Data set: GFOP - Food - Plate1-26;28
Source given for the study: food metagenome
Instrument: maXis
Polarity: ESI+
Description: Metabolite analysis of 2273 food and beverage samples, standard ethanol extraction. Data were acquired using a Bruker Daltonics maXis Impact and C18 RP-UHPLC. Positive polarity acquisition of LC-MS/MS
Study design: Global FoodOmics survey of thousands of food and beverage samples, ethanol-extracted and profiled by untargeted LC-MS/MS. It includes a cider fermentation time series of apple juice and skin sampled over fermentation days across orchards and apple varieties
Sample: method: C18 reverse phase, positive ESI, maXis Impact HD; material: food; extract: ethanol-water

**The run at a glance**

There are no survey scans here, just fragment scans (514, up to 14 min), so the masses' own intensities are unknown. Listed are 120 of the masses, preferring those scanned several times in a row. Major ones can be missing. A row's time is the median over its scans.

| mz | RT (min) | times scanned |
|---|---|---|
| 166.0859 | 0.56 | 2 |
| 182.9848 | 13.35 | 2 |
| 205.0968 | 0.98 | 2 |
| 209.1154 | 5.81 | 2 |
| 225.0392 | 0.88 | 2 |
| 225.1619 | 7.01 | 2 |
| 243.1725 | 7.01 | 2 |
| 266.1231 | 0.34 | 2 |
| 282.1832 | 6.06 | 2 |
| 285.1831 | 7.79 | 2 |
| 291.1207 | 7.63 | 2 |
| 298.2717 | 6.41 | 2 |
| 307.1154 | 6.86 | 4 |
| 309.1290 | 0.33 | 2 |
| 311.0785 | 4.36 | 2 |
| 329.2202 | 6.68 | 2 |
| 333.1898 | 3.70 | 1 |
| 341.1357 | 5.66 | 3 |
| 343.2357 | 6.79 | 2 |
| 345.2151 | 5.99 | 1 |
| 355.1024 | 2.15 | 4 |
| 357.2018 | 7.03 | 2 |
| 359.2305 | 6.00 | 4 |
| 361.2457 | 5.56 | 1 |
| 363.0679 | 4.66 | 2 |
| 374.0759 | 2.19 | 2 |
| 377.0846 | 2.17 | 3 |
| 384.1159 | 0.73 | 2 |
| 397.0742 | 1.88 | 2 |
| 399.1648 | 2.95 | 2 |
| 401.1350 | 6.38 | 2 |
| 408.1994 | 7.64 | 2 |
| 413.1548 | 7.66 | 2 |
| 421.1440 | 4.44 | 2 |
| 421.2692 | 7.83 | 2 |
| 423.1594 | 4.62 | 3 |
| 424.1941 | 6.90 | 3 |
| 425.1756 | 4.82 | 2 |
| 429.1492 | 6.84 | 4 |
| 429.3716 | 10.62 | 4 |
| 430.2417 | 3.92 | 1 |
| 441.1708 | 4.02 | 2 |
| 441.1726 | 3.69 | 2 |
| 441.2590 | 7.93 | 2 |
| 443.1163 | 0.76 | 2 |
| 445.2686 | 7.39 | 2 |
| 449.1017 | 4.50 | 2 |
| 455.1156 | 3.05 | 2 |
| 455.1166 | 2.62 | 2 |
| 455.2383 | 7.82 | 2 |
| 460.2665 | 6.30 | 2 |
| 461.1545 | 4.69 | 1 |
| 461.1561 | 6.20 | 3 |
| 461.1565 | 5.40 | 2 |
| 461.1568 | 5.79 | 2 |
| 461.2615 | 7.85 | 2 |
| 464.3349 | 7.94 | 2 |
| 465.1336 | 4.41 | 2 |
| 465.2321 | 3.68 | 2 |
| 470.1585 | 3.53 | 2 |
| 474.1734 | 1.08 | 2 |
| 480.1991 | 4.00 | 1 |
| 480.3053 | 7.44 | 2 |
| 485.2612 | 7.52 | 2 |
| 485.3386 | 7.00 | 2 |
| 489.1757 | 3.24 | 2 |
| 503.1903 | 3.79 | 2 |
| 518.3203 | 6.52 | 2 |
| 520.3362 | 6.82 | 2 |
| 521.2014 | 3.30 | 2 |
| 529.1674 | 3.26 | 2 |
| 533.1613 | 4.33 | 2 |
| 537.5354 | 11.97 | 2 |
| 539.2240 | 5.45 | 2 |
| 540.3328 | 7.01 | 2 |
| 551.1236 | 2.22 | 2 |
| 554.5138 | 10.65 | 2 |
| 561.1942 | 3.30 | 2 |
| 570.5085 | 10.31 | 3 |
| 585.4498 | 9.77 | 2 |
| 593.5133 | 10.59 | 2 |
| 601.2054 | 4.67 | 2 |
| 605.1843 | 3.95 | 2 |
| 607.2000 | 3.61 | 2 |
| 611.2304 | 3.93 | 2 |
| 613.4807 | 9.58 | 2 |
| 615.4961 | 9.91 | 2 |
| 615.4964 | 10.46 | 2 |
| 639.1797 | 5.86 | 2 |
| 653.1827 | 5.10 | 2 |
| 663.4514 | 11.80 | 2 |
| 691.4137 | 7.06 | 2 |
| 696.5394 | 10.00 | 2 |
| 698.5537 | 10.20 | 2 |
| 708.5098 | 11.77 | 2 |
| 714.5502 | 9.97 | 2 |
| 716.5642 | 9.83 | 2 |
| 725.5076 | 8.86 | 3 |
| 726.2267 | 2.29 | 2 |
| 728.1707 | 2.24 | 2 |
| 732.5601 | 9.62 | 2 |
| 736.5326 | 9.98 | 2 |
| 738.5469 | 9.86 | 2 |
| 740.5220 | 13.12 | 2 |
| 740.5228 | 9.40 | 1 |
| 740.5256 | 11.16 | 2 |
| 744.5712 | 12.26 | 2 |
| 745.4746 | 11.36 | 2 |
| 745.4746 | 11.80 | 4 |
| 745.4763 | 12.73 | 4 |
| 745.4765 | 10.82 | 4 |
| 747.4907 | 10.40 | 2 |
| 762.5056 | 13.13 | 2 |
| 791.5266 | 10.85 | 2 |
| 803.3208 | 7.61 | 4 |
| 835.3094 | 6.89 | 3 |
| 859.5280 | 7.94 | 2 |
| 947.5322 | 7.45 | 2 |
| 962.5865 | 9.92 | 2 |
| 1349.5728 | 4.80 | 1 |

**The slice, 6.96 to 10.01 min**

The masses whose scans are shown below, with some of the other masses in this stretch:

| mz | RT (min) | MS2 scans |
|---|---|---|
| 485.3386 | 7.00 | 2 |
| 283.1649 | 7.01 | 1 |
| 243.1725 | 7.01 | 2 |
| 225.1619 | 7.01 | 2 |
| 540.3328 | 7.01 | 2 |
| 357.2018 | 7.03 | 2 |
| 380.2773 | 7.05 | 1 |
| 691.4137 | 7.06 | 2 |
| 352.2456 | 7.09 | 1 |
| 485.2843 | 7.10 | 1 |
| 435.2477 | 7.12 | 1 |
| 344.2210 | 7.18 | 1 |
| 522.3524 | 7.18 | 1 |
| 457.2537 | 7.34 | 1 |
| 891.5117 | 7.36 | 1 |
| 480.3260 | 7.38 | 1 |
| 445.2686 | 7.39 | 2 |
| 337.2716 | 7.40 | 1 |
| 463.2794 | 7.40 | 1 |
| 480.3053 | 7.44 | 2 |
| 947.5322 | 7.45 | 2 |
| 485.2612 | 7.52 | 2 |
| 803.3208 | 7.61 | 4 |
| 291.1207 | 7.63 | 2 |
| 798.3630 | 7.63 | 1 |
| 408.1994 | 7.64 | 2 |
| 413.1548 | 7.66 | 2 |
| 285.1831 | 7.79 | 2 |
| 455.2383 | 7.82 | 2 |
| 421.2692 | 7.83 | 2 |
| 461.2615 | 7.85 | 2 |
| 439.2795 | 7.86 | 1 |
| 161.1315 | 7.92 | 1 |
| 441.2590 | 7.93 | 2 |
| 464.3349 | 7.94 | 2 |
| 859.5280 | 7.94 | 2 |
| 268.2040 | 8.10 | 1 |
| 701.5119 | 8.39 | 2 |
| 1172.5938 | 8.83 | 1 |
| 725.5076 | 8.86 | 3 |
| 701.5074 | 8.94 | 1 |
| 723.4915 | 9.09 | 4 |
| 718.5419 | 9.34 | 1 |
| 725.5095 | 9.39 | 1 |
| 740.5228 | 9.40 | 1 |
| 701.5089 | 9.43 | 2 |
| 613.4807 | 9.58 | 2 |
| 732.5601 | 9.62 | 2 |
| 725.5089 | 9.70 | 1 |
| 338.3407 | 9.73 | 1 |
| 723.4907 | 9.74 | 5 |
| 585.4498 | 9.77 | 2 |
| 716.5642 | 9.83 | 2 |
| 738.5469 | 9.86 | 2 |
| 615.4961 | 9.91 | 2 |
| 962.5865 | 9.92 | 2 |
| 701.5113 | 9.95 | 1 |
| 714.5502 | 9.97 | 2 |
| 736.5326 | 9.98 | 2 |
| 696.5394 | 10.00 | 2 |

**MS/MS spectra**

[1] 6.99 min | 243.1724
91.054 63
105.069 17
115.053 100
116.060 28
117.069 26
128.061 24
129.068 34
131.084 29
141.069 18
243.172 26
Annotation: The ion is C17H23O+.
Assigned peaks:
- 91.054: C7H7+
- 105.069: C8H9+
- 115.053: C9H7+
- 117.069: C9H9+
- 128.061: C10H8+•
- 129.068: C10H9+
- 141.069: C11H9+
- 243.172: precursor
Possible structures for C17H24O2 [M+H-H2O]+ (probability):
- 0.12 falcarindiol, C=CC(O)C#CC#CC(O)C=CCCCCCCC
- 0.88 other

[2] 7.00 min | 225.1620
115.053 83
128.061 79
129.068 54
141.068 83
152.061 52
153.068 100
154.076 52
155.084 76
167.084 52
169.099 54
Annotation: The ion is C17H21+.
Assigned peaks:
- 115.053: C9H7+
- 128.061: C10H8+•
- 129.068: C10H9+ (loss of C7H12)
- 141.068: C11H9+ (loss of C6H12)
- 153.068: C12H9+ (loss of C5H12)
- 154.076: C12H10+•
- 155.084: C12H11+ (loss of C5H10)
- 167.084: C13H11+ (loss of C4H10)
- 169.099: C13H13+ (loss of C4H8)

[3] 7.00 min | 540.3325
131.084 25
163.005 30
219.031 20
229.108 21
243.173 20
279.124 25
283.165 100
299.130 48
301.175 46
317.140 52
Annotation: Ranked ion formulas (unconfirmed): C27H51NNaO6S+ 0.10. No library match.

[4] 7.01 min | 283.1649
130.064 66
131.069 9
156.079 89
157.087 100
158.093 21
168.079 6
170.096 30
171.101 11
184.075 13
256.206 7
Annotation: Best ion formula, uncertain: C17H24NaO2+. Another ion of the same compound would help confirm this. Some main peaks are unassigned, so the spectrum may be mixed.

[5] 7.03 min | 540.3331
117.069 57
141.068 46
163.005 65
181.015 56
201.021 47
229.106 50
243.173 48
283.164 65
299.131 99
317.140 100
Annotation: Small ions: 117.069 C9H9+. No confident formula. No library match.

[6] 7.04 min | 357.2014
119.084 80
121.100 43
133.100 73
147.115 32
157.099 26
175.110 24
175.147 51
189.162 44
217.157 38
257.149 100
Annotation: Likely formula C20H30O4 ([M+Na]+, ion C20H30NaO4+).
Assigned peaks:
- 119.084: C9H11+
- 121.100: C9H13+
- 133.100: C10H13+
- 147.115: C11H15+
- 157.099: C12H13+
- 175.110: C12H15O+
- 175.147: C13H19+
- 189.162: C14H21+
- 257.149: C15H22NaO2+
Possible structures for C20H30O4 [M+Na]+ (probability):
- 0.18 Crispanone, CC=C(C)C(=O)OC1C=C(C)CCC2(O)C(C(C)C)CC(=O)C12C
- 0.09 Lapidine, CC=C(C)C(=O)OC1CC(C)=CC(=O)C2(C)CCC(O)(C(C)C)C12
- 0.73 other

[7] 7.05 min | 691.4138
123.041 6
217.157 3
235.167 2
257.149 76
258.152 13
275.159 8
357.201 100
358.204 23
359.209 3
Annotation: Appears at about the same time as scan 6, and the two masses fit one molecule, C20H30O4, as [M+Na]+ there and [2M+Na]+ here. So this ion is probably C40H60NaO8+.
Assigned peaks:
- 123.041: C5H8NaO2+
- 257.149: C15H22NaO2+
- 275.159: C15H24NaO3+
- 357.201: C20H30NaO4+

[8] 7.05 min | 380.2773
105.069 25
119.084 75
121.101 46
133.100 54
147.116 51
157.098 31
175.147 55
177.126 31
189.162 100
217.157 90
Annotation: Likely formula C22H34O4 ([M+NH4]+, ion C22H38NO4+).
Assigned peaks:
- 105.069: C8H9+
- 119.084: C9H11+
- 121.101: C9H13+
- 133.100: C10H13+
- 147.116: C11H15+
- 175.147: C13H19+
- 177.126: C12H17O+
- 189.162: C14H21+
- 217.157: C15H21O+

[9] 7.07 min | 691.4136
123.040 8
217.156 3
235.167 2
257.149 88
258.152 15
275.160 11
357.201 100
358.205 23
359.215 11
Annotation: Elutes with scan 6, and the two masses fit one molecule, C20H30O4, as [M+Na]+ there and [2M+Na]+ here. The ion is then C40H60NaO8+.
Assigned peaks:
- 123.040: C5H8NaO2+
- 257.149: C15H22NaO2+
- 275.160: C15H24NaO3+
- 357.201: C20H30NaO4+

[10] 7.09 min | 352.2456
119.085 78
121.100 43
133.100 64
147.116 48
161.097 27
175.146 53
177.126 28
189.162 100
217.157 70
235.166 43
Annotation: Appears at about the same time as scan 6, and together they fit one molecule, C20H30O4, as [M+Na]+ there and [M+NH4]+ here. The ion is then C20H34NO4+.
Assigned peaks:
- 119.085: C9H11+
- 121.100: C9H13+
- 133.100: C10H13+
- 147.116: C11H15+
- 175.146: C13H19+
- 177.126: C12H17O+
- 189.162: C14H21+
- 217.157: C15H21O+
Possible structures for C20H30O4 [M+NH4]+ (probability):
- 0.11 Crispanone, CC=C(C)C(=O)OC1C=C(C)CCC2(O)C(C(C)C)CC(=O)C12C
- 0.11 Lapidine, CC=C(C)C(=O)OC1CC(C)=CC(=O)C2(C)CCC(O)(C(C)C)C12
- 0.78 other

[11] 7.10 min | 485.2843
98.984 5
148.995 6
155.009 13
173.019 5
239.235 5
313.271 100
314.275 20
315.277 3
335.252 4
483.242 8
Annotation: Lipid LPG 16:0 (C22H45O9P, [M+H]+), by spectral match. Compound class: lysophosphatidylglycerol.
Assigned peaks:
- 155.009: C3H8O5P+
- 173.019: C3H10O6P+
- 239.235: C16H31O+
- 313.271: C19H37O3+

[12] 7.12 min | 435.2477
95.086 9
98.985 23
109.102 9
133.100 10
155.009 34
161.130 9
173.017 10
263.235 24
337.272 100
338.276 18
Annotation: A weak lead: LPA 18:2, C21H39O7P, [M+H]+.
Assigned peaks:
- 95.086: C7H11+
- 98.985: H4O4P+
- 109.102: C8H13+
- 133.100: C10H13+
- 155.009: C3H8O5P+
- 263.235: C18H31O+
- 337.272: C21H37O3+ (loss of H3PO4)

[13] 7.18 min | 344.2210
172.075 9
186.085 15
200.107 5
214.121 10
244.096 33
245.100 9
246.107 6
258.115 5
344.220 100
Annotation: Likely formula C21H29NO3 ([M+H]+, ion C21H30NO3+).
Assigned peaks:
- 172.075: C11H10NO+
- 200.107: C13H14NO+
- 214.121: C14H16NO+
- 244.096: C14H14NO3+
- 344.220: precursor
Possible structures for C21H29NO3 [M+H]+ (probability):
- 0.39 methyl 2-(3-methyl-2-octyl-4-oxoquinolin-1-yl)acetate, CCCCCCCCc1c(C)c(=O)c2ccccc2n1CC(=O)OC
- 0.15 CCCCCC(C)C(C)c1cc(O)c2c3c(c(=O)oc2c1)CCNC3
- 0.05 CCCCn1cc(-c2cc(OC)c(C(C)C)cc2OC)cc(C)c1=O
- 0.41 other

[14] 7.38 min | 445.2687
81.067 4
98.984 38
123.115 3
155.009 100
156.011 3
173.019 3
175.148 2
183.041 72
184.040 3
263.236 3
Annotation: Best ion formula, uncertain: C23H42O6P+. Another ion of the same compound would help confirm this.
Assigned peaks:
- 98.984: H4O4P+
- 155.009: C3H8O5P+
- 183.041: C5H12O5P+

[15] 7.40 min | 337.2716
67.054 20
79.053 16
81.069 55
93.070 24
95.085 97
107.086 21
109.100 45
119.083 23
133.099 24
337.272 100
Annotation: Likely formula C21H38O4 ([M+H-H2O]+, ion C21H37O3+).
Assigned peaks:
- 67.054: C5H7+
- 79.053: C6H7+
- 81.069: C6H9+
- 93.070: C7H9+
- 95.085: C7H11+
- 107.086: C8H11+
- 109.100: C8H13+
- 337.272: precursor

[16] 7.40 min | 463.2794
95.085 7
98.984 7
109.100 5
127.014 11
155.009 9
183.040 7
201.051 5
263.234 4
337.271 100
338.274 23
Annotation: [M+H]+ of C23H43O7P; a weak lead is CCCCCC=CCC=CCCCCCCCC(=O)OCC(O)COP(=O)(O)OCC or something close to it. Likely class: Glycerophospholipids.
Assigned peaks:
- 95.085: C7H11+
- 98.984: H4O4P+
- 109.100: C8H13+
- 127.014: C2H8O4P+
- 155.009: C3H8O5P+
- 183.040: C5H12O5P+
- 201.051: C5H14O6P+
- 263.234: C18H31O+
- 337.271: C21H37O3+
Possible structures for C23H43O7P [M+H]+ (probability):
- 0.41 CCCCCC=CCC=CCCCCCCCC(=O)OCC(O)COP(=O)(O)OCC
- 0.05 CCCCCC=CCC=CCCCCCCCC(=O)OC(CO)COP(=O)(O)OCC (in silico)
- 0.54 other

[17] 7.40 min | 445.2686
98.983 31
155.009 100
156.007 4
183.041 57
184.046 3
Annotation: Comes out with scan 16, and the two masses fit one molecule, C23H43O7P, as [M+H]+ there and [M+H-H2O]+ here. So this ion is probably C23H42O6P+.
Assigned peaks:
- 98.983: H4O4P+
- 155.009: C3H8O5P+
- 183.041: C5H12O5P+

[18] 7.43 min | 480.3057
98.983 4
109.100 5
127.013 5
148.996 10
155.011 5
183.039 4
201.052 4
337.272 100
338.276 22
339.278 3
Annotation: Comes out with scan 16, and together they fit one molecule, C23H43O7P, as [M+H]+ there and [M+NH4]+ here. The ion is then C23H47NO7P+.
Assigned peaks:
- 109.100: C8H13+
- 155.011: C3H8O5P+
- 337.272: C21H37O3+
Possible structures for C23H43O7P [M+NH4]+ (probability):
- 0.45 CCCCCC=CCC=CCCCCCCCC(=O)OCC(O)COP(=O)(O)OCC
- 0.06 CCCCCC=CCC=CCCCCCCCC(=O)OCC(O)COP(=O)(OC)OC (in silico)
- 0.49 other

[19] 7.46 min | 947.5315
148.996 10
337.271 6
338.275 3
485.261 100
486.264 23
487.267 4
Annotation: Elutes with scan 16, and the two masses fit one molecule, C23H43O7P, as [M+H]+ there and [2M+Na]+ here. The ion is then C46H86NaO14P2+.
Assigned peaks:
- 148.996: C2H7NaO4P+

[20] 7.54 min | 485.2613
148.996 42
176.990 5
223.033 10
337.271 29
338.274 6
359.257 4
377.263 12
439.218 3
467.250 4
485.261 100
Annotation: [M+Na]+ of C23H43O7P; a weak lead is CCCCCC=CCC=CCCCCCCCC(=O)OCC(O)COP(=O)(O)OCC or something close to it. Likely class: Glycerophospholipids.
Assigned peaks:
- 148.996: C2H7NaO4P+
- 223.033: C5H13NaO6P+
- 359.257: C21H36NaO3+
- 377.263: C21H38NaO4+
- 439.218: C21H37NaO6P+ (loss of C2H6O)
- 467.250: C23H41NaO6P+ (loss of H2O)
- 485.261: precursor

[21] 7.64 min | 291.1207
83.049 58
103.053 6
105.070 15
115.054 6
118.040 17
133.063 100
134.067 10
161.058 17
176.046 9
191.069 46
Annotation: The ion is C16H19O5+. Likely class: Benzodioxoles.
Assigned peaks:
- 83.049: C5H7O+
- 103.053: C8H7+
- 105.070: C8H9+
- 115.054: C9H7+
- 118.040: C8H6O+•
- 133.063: C9H9O+
- 161.058: C10H9O2+
- 191.069: C11H11O3+
Possible structures for C16H18O5 [M+H]+ (probability):
- 0.10 CC=C(C)C(=O)OCC=Cc1cc(OC)c2c(c1)OCO2 (in silico)
- 0.05 CC=C(C)C(=O)OC(=CC)c1cc(OC)c2c(c1)OCO2 (in silico)
- 0.04 COc1cc(C=CCOC(=O)C=C(C)C)cc2c1OCO2 (in silico)
- 0.81 other

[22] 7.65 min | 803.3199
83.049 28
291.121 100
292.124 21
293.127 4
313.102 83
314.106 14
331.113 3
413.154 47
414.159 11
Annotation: The ion is C42H52NaO14+. Likely class: Benzodioxoles.
Assigned peaks:
- 83.049: C5H7O+
- 313.102: C16H18NaO5+

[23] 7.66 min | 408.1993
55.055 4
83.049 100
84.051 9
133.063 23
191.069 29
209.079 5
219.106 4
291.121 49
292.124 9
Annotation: Likely formula C21H26O7 ([M+NH4]+, ion C21H30NO7+).
Assigned peaks:
- 83.049: C5H7O+
- 133.063: C9H9O+
- 191.069: C11H11O3+
- 209.079: C11H13O4+
- 291.121: C16H19O5+
Possible structures for C21H26O7 [M+NH4]+ (probability):
- 0.34 CC=C(C)C(=O)OC(C)C(OC(=O)C(C)=CC)c1cc(OC)c2c(c1)OCO2
- 0.66 other

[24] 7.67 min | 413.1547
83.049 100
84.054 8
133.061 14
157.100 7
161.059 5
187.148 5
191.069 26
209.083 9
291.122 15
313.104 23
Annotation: Comes out with scan 23, and together they fit one molecule, C21H26O7, as [M+NH4]+ there and [M+Na]+ here. [M+Na]+ of C21H26O7; best candidate, uncertain: CC=C(C)C(=O)OC(C)C(OC(=O)C(C)=CC)c1cc(OC)c2c(c1)OCO2. Likely class: Benzodioxoles.
Assigned peaks:
- 83.049: C5H7O+
- 133.061: C7H10NaO+
- 157.100: C12H13+
- 161.059: C10H9O2+
- 187.148: C14H19+
- 191.069: C11H11O3+
- 291.122: C16H19O5+
Possible structures for C21H26O7 [M+Na]+ (probability):
- 0.51 CC=C(C)C(=O)OC(C)C(OC(=O)C(C)=CC)c1cc(OC)c2c(c1)OCO2
- 0.49 other

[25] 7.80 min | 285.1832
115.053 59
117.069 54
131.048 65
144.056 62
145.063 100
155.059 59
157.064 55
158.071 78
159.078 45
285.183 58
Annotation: The ion is C19H25O2+.
Assigned peaks:
- 115.053: C9H7+
- 117.069: C9H9+
- 131.048: C9H7O+
- 144.056: C10H8O+•
- 145.063: C10H9O+
- 157.064: C11H9O+
- 158.071: C11H10O+•
- 285.183: precursor

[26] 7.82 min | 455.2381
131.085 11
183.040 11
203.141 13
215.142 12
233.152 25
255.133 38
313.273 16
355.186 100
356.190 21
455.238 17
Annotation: Likely formula C25H36O6 ([M+Na]+, ion C25H36NaO6+).
Assigned peaks:
- 131.085: C10H11+
- 215.142: C15H19O+
- 233.152: C15H21O2+
- 255.133: C15H20NaO2+
- 355.186: C20H28NaO4+
- 455.238: precursor
Possible structures for C25H36O6 [M+Na]+ (probability):
- 0.04 CC=C(C)C(=O)OC1CC(OC(=O)C(C)=CC)C2(C)C3C(=O)CC(C)C2C3C1(C)CO
- 0.04 CC=C(C)C(=O)OCC1=CC(OC(=O)C(C)=CC)C2(C)C(=O)CC(C(C)C)C2(O)CC1 (in silico)
- 0.03 CC=C(C)C(=O)OC1CC(C)=CC(OC(=O)C(C)=CC)C2(C)C(=O)CC(O)(C(C)C)C12 (in silico)
- 0.89 other

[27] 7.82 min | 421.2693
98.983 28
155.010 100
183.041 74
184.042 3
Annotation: Best ion formula, uncertain: C21H42O6P+.
Assigned peaks:
- 98.983: H4O4P+
- 155.010: C3H8O5P+
- 183.041: C5H12O5P+

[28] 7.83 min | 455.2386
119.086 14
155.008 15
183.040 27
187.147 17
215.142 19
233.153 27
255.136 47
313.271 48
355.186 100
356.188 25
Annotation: Likely formula C25H36O6 ([M+Na]+, ion C25H36NaO6+). Likely class: Prenol lipids. This scan alone may not settle the call.
Assigned peaks:
- 119.086: C9H11+
- 183.040: C10H8NaO2+
- 187.147: C14H19+
- 215.142: C15H19O+
- 233.153: C15H21O2+
- 355.186: C20H28NaO4+

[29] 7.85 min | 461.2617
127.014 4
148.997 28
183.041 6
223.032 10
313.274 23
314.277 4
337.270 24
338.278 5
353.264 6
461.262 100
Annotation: [M+Na]+ of C21H43O7P; a weak lead is CCCCCCCCCCCCCCCC(=O)OCC(O)COP(=O)(O)OCC or something close to it. Likely class: Glycerophospholipids.
Assigned peaks:
- 148.997: C2H7NaO4P+
- 223.032: C5H13NaO6P+
- 313.274: C19H37O3+
- 337.270: C19H38NaO3+
- 353.264: C19H38NaO4+
- 461.262: precursor

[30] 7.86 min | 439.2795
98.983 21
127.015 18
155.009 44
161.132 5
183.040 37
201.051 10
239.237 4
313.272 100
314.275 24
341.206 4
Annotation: Comes out with scan 29, and together they fit one molecule, C21H43O7P, as [M+Na]+ there and [M+H]+ here. [M+H]+ of C21H43O7P; a weak lead is CCCCCCCCCCCCCCCC(=O)OCC(O)COP(=O)(O)OCC or something close to it. Likely class: Glycerophospholipids.
Assigned peaks:
- 98.983: H4O4P+
- 127.015: C2H8O4P+
- 155.009: C3H8O5P+
- 161.132: C12H17+
- 183.040: C5H12O5P+
- 201.051: C5H14O6P+
- 239.237: C16H31O+
- 313.272: C19H37O3+
- 341.206: C15H34O6P+ (loss of C6H10O)

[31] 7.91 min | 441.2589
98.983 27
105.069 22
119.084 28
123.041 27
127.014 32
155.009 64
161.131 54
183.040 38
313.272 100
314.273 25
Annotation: Likely formula C20H41O8P ([M+H]+, ion C20H42O8P+).
Assigned peaks:
- 98.983: H4O4P+
- 105.069: C8H9+
- 119.084: C9H11+
- 127.014: C2H8O4P+
- 155.009: C3H8O5P+
- 161.131: C12H17+
- 183.040: C5H12O5P+
- 313.272: C19H37O3+
Possible structures for C20H41O8P [M+H]+ (probability):
- 0.07 CCCCCCCCCCCCCCCC(=O)OC(COCO)COP(=O)(O)O
- 0.04 CCCCCCCCCCCCCC(=O)OCC(O)COP(=O)(O)OCC(C)O
- 0.89 other

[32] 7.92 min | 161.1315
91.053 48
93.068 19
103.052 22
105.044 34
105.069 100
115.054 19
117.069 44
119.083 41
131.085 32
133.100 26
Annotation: The ion is C12H17+.
Assigned peaks:
- 91.053: C7H7+ (loss of C5H10)
- 93.068: C7H9+ (loss of C5H8)
- 105.069: C8H9+ (loss of C4H8)
- 117.069: C9H9+ (loss of C3H8)
- 131.085: C10H11+ (loss of C2H6)
- 133.100: C10H13+ (loss of C2H4)
Possible structures for C12H18O [M+H-H2O]+ (probability):
- 0.19 1-ethenyl-2-methyl-5-prop-1-en-2-ylcyclohex-2-en-1-ol, C=CC1(O)CC(C(=C)C)CC=C1C
- 0.81 other

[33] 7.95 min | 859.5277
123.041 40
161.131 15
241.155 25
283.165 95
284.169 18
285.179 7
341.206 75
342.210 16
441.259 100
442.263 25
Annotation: Best ion formula, uncertain: C50H76NaO10+. Likely class: Prenol lipids.
Assigned peaks:
- 123.041: C5H8NaO2+
- 161.131: C12H17+
- 241.155: C15H22NaO+
- 283.165: C17H24NaO2+
- 341.206: C20H30NaO3+

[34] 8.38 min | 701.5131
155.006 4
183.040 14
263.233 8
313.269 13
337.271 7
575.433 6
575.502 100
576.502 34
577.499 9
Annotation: [M+H]+ of C39H73O8P; a weak lead is 1-palmitoyl-2-linoleoyl-glycero-3-phosphoethanol, CCCCCC=CCC=CCCCCCCCC(=O)OC(COC(=O)CCCCCCCCCCCCCCC)COP(=O)(O)OCC or something close to it. Likely class: Glycerophospholipids.
Assigned peaks:
- 183.040: C5H12O5P+
- 337.271: C21H37O3+
- 575.502: C37H67O4+

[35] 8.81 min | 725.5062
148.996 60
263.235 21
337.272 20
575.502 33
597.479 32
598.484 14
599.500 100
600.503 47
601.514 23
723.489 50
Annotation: [M+H]+ of C41H73O8P; a weak lead is CCCCCC=CCC=CCCCCCCCC(=O)OCC(COP(=O)(O)OCC)OC(=O)CCCCCCCC=CCC=CCCCCC or something close to it. Likely class: Glycerophospholipids.
Assigned peaks:
- 263.235: C18H31O+
- 337.272: C21H37O3+
- 575.502: C37H67O4+
- 599.500: C39H67O4+
- 601.514: C39H69O4+

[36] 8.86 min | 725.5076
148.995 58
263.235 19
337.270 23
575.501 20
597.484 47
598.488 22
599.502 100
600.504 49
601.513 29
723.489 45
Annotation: [M+H]+ of C41H73O8P; a weak lead is CCCCCC=CCC=CCCCCCCCC(=O)OCC(COP(=O)(O)OCC)OC(=O)CCCCCCCC=CCC=CCCCCC or something close to it. Likely class: Glycerophospholipids.
Assigned peaks:
- 263.235: C18H31O+
- 575.501: C37H67O4+
- 599.502: C39H67O4+
- 601.513: C39H69O4+

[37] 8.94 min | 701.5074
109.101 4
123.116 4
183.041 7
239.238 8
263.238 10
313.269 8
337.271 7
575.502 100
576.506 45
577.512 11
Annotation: [M+H]+ of C39H73O8P; a weak lead is 1-palmitoyl-2-linoleoyl-glycero-3-phosphoethanol, CCCCCC=CCC=CCCCCCCCC(=O)OC(COC(=O)CCCCCCCCCCCCCCC)COP(=O)(O)OCC or something close to it.
Assigned peaks:
- 183.041: C5H12O5P+
- 337.271: C21H37O3+
- 575.502: C37H67O4+

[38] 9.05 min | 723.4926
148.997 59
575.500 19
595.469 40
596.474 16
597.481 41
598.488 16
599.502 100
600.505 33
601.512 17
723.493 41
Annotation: Best ion formula, uncertain: C41H72O8P+. This spectrum alone may not be enough to confirm it.
Assigned peaks:
- 575.500: C37H67O4+
- 599.502: C39H67O4+
- 723.493: precursor
Possible structures for C41H71O8P [M+H]+ (probability):
- 0.15 CCC=CCC=CCC=CCCCCCCCC(=O)OC(COC(=O)CCCCCCCC=CCC=CCCCCC)COP(=O)(O)OCC
- 0.85 other

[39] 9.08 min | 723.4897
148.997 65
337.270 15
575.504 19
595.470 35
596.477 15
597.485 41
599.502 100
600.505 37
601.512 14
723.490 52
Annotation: Best ion formula, uncertain: C39H73NaO8P+. Another ion of the same compound would help confirm this.
Assigned peaks:
- 148.997: C2H7NaO4P+
- 337.270: C19H38NaO3+
- 575.504: C37H67O4+
- 599.502: C37H68NaO4+
- 601.512: C37H70NaO4+
- 723.490: precursor

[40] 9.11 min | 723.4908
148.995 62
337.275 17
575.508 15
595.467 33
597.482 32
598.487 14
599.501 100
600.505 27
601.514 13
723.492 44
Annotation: [M+Na]+ of C39H73O8P; a weak lead is CCCCCC=CCC=CCCCCCCCC(=O)OCC(COP(=O)(O)OCC)OC(=O)CCCCCCCCCCCCCCC or something close to it. Likely class: Glycerophospholipids. Another ion of the same compound would help confirm this.
Assigned peaks:
- 337.275: C21H37O3+
- 599.501: C37H68NaO4+
- 601.514: C37H70NaO4+
- 723.492: precursor

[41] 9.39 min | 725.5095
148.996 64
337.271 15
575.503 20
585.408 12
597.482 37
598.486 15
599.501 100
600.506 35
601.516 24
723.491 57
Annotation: [M+H]+ of C41H73O8P; a weak lead is CCCCCC=CCC=CCCCCCCCC(=O)OCC(COP(=O)(O)OCC)OC(=O)CCCCCCCC=CCC=CCCCCC or something close to it.
Assigned peaks:
- 337.271: C21H37O3+
- 575.503: C37H67O4+
- 599.501: C39H67O4+
- 601.516: C39H69O4+

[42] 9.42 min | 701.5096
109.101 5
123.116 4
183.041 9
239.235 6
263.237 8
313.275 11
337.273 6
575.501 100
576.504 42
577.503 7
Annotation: [M+H]+ of C39H73O8P; a weak lead is 1-palmitoyl-2-linoleoyl-glycero-3-phosphoethanol, CCCCCC=CCC=CCCCCCCCC(=O)OC(COC(=O)CCCCCCCCCCCCCCC)COP(=O)(O)OCC or something close to it. Likely class: Glycerophospholipids.
Assigned peaks:
- 109.101: C8H13+
- 183.041: C5H12O5P+
- 239.235: C16H31O+
- 263.237: C18H31O+
- 313.275: C19H37O3+
- 337.273: C21H37O3+
- 575.501: C37H67O4+

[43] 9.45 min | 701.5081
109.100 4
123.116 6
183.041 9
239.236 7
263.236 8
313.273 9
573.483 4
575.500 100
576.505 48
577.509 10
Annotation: [M+H]+ of C39H73O8P; a weak lead is 1-palmitoyl-2-linoleoyl-glycero-3-phosphoethanol, CCCCCC=CCC=CCCCCCCCC(=O)OC(COC(=O)CCCCCCCCCCCCCCC)COP(=O)(O)OCC or something close to it.
Assigned peaks:
- 123.116: C9H15+
- 183.041: C5H12O5P+
- 239.236: C16H31O+
- 263.236: C18H31O+
- 313.273: C19H37O3+
- 573.483: C37H65O4+
- 575.500: C37H67O4+

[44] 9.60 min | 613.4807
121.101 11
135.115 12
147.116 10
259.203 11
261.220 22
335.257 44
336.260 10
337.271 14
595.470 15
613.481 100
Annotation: The ion is C39H65O5+. Likely class: Glycerolipids.
Assigned peaks:
- 121.101: C9H13+
- 135.115: C10H15+
- 147.116: C11H15+
- 259.203: C18H27O+
- 261.220: C18H29O+
- 335.257: C21H35O3+
- 337.271: C21H37O3+
- 595.470: C39H63O4+ (loss of H2O)
- 613.481: precursor

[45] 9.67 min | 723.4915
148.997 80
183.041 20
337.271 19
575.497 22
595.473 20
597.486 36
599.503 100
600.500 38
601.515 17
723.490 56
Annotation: Best ion formula, uncertain: C39H73NaO8P+. Another ion of the same compound would help confirm this.
Assigned peaks:
- 148.997: C2H7NaO4P+
- 601.515: C37H70NaO4+
- 723.490: precursor

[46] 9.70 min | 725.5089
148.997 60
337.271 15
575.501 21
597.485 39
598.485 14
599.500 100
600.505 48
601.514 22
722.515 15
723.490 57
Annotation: [M+H]+ of C41H73O8P; a weak lead is CCCCCC=CCC=CCCCCCCCC(=O)OCC(COP(=O)(O)OCC)OC(=O)CCCCCCCC=CCC=CCCCCC or something close to it. Likely class: Glycerophospholipids.
Assigned peaks:
- 337.271: C21H37O3+
- 575.501: C37H67O4+
- 599.500: C39H67O4+
- 601.514: C39H69O4+

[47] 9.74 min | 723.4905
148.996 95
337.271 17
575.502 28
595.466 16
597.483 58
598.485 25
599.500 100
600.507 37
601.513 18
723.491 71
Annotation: Likely formula C41H71O8P ([M+H]+, ion C41H72O8P+). This scan alone may not settle the call.
Assigned peaks:
- 337.271: C21H37O3+
- 575.502: C37H67O4+
- 599.500: C39H67O4+
- 600.507: C39H68O4+•
- 723.491: precursor

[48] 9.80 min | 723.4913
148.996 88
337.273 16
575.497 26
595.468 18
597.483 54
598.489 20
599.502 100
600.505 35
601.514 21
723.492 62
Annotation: Likely formula C41H71O8P ([M+H]+, ion C41H72O8P+). This scan alone may not settle the call.
Assigned peaks:
- 337.273: C21H37O3+
- 599.502: C39H67O4+
- 601.514: C39H69O4+
- 723.492: precursor
Possible structures for C41H71O8P [M+H]+ (probability):
- 0.38 CCC=CCC=CCC=CCCCCCCCC(=O)OC(COC(=O)CCCCCCCC=CCC=CCCCCC)COP(=O)(O)OCC
- 0.62 other

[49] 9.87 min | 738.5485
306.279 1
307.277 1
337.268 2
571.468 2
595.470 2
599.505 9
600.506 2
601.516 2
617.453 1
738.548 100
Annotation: Likely the lipid HexCer 34:1;O3 (C40H77NO9, [M+Na]+). Another ion of the same compound would help confirm this.
Assigned peaks:
- 306.279: C20H36NO+
- 337.268: C19H38NaO3+
- 599.505: C39H67O4+
- 617.453: C32H66NaO9+
- 738.548: precursor

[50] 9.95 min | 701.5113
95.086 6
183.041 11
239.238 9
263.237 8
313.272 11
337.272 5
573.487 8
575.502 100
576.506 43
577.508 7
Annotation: [M+H]+ of C39H73O8P; a weak lead is 1-palmitoyl-2-linoleoyl-glycero-3-phosphoethanol, CCCCCC=CCC=CCCCCCCCC(=O)OC(COC(=O)CCCCCCCCCCCCCCC)COP(=O)(O)OCC or something close to it. Likely class: Glycerophospholipids.
Assigned peaks:
- 183.041: C5H12O5P+
- 239.238: C16H31O+
- 263.237: C18H31O+
- 313.272: C19H37O3+
- 337.272: C21H37O3+
- 573.487: C37H65O4+
- 575.502: C37H67O4+

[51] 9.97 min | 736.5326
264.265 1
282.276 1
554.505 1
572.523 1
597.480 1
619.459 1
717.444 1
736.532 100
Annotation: A weak lead: HexCer 34:2;O3, C40H75NO9, [M+Na]+. Another ion of the same compound would help confirm this.
Assigned peaks:
- 264.265: C16H35NNa+
- 554.505: C38H66O2+•
- 572.523: C34H70NO5+
- 597.480: C37H66NaO4+
- 619.459: C37H63O7+
- 736.532: precursor

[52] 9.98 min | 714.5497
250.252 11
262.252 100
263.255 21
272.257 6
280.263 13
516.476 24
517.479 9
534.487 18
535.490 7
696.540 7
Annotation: Elutes with scan 51, and the two masses fit one molecule, C40H75NO9, as [M+Na]+ there and [M+H]+ here. A weak lead: HexCer 34:2;O3, C40H75NO9, [M+H]+.
Assigned peaks:
- 250.252: C17H32N+
- 262.252: C18H32N+
- 272.257: C16H34NO2+
- 280.263: C18H34NO+
- 516.476: C34H62NO2+
- 534.487: C34H64NO3+
- 696.540: C40H74NO8+ (loss of H2O)

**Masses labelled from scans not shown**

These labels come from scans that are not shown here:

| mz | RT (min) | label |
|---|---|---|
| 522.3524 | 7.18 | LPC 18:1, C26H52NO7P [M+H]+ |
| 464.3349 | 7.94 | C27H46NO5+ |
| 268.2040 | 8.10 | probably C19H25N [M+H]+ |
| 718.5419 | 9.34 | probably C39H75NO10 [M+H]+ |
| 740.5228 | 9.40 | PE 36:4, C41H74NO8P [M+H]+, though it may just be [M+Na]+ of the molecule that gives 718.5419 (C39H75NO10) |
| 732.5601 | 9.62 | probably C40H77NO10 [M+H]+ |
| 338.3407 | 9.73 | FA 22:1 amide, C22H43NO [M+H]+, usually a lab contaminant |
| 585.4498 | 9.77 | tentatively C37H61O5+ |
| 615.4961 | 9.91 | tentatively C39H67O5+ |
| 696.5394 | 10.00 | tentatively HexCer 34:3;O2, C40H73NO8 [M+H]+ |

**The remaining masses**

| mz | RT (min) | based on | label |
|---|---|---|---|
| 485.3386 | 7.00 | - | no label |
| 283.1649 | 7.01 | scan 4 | tentatively C17H24NaO2+ (the spectrum may be mixed) |
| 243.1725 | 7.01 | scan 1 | C17H23O+ |
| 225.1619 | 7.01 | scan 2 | C17H21+ |
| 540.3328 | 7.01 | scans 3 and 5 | no label |
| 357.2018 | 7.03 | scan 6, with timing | probably [M+Na]+ of the molecule that gives 352.2456 (C20H30O4) |
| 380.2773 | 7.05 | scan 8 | probably C22H34O4 [M+NH4]+ |
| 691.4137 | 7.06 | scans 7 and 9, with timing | probably [2M+Na]+ of the molecule that gives 352.2456 (C20H30O4) |
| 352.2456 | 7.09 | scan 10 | probably C20H30O4 [M+NH4]+ |
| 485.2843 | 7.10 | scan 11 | putatively LPG 16:0, C22H45O9P [M+H]+ |
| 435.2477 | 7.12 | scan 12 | tentatively LPA 18:2, C21H39O7P [M+H]+ |
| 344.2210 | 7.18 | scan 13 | probably C21H29NO3 [M+H]+ |
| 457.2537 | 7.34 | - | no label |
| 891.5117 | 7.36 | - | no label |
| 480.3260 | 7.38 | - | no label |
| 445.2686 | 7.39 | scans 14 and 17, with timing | probably [M+H-H2O]+ of the molecule that gives 463.2794 (tentatively CCCCCC=CCC=CCCCCCCCC(=O)OCC(O)COP(=O)(O)OCC or an isomer) |
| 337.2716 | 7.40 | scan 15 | probably C21H38O4 [M+H-H2O]+ |
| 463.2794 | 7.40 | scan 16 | tentatively CCCCCC=CCC=CCCCCCCCC(=O)OCC(O)COP(=O)(O)OCC or an isomer, C23H43O7P [M+H]+ |
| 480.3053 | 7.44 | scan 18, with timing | probably [M+NH4]+ of the molecule that gives 463.2794 (tentatively CCCCCC=CCC=CCCCCCCCC(=O)OCC(O)COP(=O)(O)OCC or an isomer) |
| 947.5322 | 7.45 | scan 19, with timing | probably [2M+Na]+ of the molecule that gives 463.2794 (tentatively CCCCCC=CCC=CCCCCCCCC(=O)OCC(O)COP(=O)(O)OCC or an isomer) |
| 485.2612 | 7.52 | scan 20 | tentatively CCCCCC=CCC=CCCCCCCCC(=O)OCC(O)COP(=O)(O)OCC or an isomer, C23H43O7P [M+Na]+ |
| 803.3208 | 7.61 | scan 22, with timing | probably [2M+Na]+ of the molecule that gives 413.1548 (C21H26O7) |
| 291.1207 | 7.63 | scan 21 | C16H19O5+ |
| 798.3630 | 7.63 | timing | probably [2M+NH4]+ of the molecule that gives 413.1548 (C21H26O7) |
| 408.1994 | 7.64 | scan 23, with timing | probably [M+NH4]+ of the molecule that gives 413.1548 (C21H26O7) |
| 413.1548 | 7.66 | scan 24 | tentatively CC=C(C)C(=O)OC(C)C(OC(=O)C(C)=CC)c1cc(OC)c2c(c1)OCO2, C21H26O7 [M+Na]+ |
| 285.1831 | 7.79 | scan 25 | C19H25O2+ |
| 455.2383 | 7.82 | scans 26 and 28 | probably C25H36O6 [M+Na]+ |
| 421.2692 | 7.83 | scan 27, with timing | probably [M+H-H2O]+ of the molecule that gives 439.2795 (tentatively CCCCCCCCCCCCCCCC(=O)OCC(O)COP(=O)(O)OCC or an isomer) |
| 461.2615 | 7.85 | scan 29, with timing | probably [M+Na]+ of the molecule that gives 439.2795 (tentatively CCCCCCCCCCCCCCCC(=O)OCC(O)COP(=O)(O)OCC or an isomer) |
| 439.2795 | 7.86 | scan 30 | tentatively CCCCCCCCCCCCCCCC(=O)OCC(O)COP(=O)(O)OCC or an isomer, C21H43O7P [M+H]+ |
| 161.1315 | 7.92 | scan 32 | C12H17+ |
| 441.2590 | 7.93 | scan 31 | probably C20H41O8P [M+H]+ |
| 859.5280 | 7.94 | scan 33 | tentatively C50H76NaO10+ |
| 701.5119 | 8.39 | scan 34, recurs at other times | tentatively 1-palmitoyl-2-linoleoyl-glycero-3-phosphoethanol or an isomer, C39H73O8P [M+H]+ (perhaps background, or a peak's tail) |
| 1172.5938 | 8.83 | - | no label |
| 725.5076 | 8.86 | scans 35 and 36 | tentatively CCCCCC=CCC=CCCCCCCCC(=O)OCC(COP(=O)(O)OCC)OC(=O)CCCCCCCC=CCC=CCCCCC or an isomer, C41H73O8P [M+H]+ |
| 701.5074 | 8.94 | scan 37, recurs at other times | tentatively 1-palmitoyl-2-linoleoyl-glycero-3-phosphoethanol or an isomer, C39H73O8P [M+H]+ (perhaps background, or a peak's tail) |
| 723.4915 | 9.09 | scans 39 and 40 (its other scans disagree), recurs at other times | tentatively CCCCCC=CCC=CCCCCCCCC(=O)OCC(COP(=O)(O)OCC)OC(=O)CCCCCCCCCCCCCCC or an isomer, C39H73O8P [M+Na]+ (perhaps background, or a peak's tail) |
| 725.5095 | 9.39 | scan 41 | tentatively CCCCCC=CCC=CCCCCCCCC(=O)OCC(COP(=O)(O)OCC)OC(=O)CCCCCCCC=CCC=CCCCCC or an isomer, C41H73O8P [M+H]+ |
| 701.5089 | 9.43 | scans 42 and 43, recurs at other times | tentatively 1-palmitoyl-2-linoleoyl-glycero-3-phosphoethanol or an isomer, C39H73O8P [M+H]+ (perhaps background, or a peak's tail) |
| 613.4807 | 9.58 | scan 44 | C39H65O5+ |
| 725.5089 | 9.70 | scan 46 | tentatively CCCCCC=CCC=CCCCCCCCC(=O)OCC(COP(=O)(O)OCC)OC(=O)CCCCCCCC=CCC=CCCCCC or an isomer, C41H73O8P [M+H]+ |
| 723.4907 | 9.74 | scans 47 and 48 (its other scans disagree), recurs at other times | probably C41H71O8P [M+H]+ (perhaps background, or a peak's tail) |
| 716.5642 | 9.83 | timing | probably [M+H]+ of the molecule that gives 738.5469 (likely HexCer 34:1;O3) |
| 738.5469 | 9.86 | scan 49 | likely HexCer 34:1;O3, C40H77NO9 [M+Na]+ |
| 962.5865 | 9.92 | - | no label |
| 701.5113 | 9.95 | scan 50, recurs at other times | tentatively 1-palmitoyl-2-linoleoyl-glycero-3-phosphoethanol or an isomer, C39H73O8P [M+H]+ (perhaps background, or a peak's tail) |
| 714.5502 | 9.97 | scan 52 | tentatively HexCer 34:2;O3, C40H75NO9 [M+H]+ |
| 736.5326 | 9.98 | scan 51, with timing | probably [M+Na]+ of the molecule that gives 714.5502 (tentatively HexCer 34:2;O3) |

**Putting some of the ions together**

- At 7.09 min, 3 masses probably come from one molecule, C20H30O4: 352.2456 [M+NH4]+, 357.2018 [M+Na]+ and 691.4137 [2M+Na]+.
- At 7.40 min, 4 masses probably come from one molecule, tentatively CCCCCC=CCC=CCCCCCCCC(=O)OCC(O)COP(=O)(O)OCC or an isomer (C23H43O7P): 463.2794 [M+H]+, 480.3053 [M+NH4]+, 445.2686 [M+H-H2O]+ and 947.5322 [2M+Na]+.
- At 7.66 min, 4 masses probably come from one molecule, tentatively CC=C(C)C(=O)OC(C)C(OC(=O)C(C)=CC)c1cc(OC)c2c(c1)OCO2 (C21H26O7): 413.1548 [M+Na]+, 408.1994 [M+NH4]+, 803.3208 [2M+Na]+ and 798.3630 [2M+NH4]+.
- At 7.86 min, 3 masses probably come from one molecule, tentatively CCCCCCCCCCCCCCCC(=O)OCC(O)COP(=O)(O)OCC or an isomer (C21H43O7P): 439.2795 [M+H]+, 461.2615 [M+Na]+ and 421.2692 [M+H-H2O]+.
- At 9.86 min, 2 masses probably come from one molecule, likely HexCer 34:1;O3 (C40H77NO9): 738.5469 [M+Na]+ and 716.5642 [M+H]+.
- At 9.97 min, 2 masses probably come from one molecule, tentatively HexCer 34:2;O3 (C40H75NO9): 714.5502 [M+H]+ and 736.5326 [M+Na]+.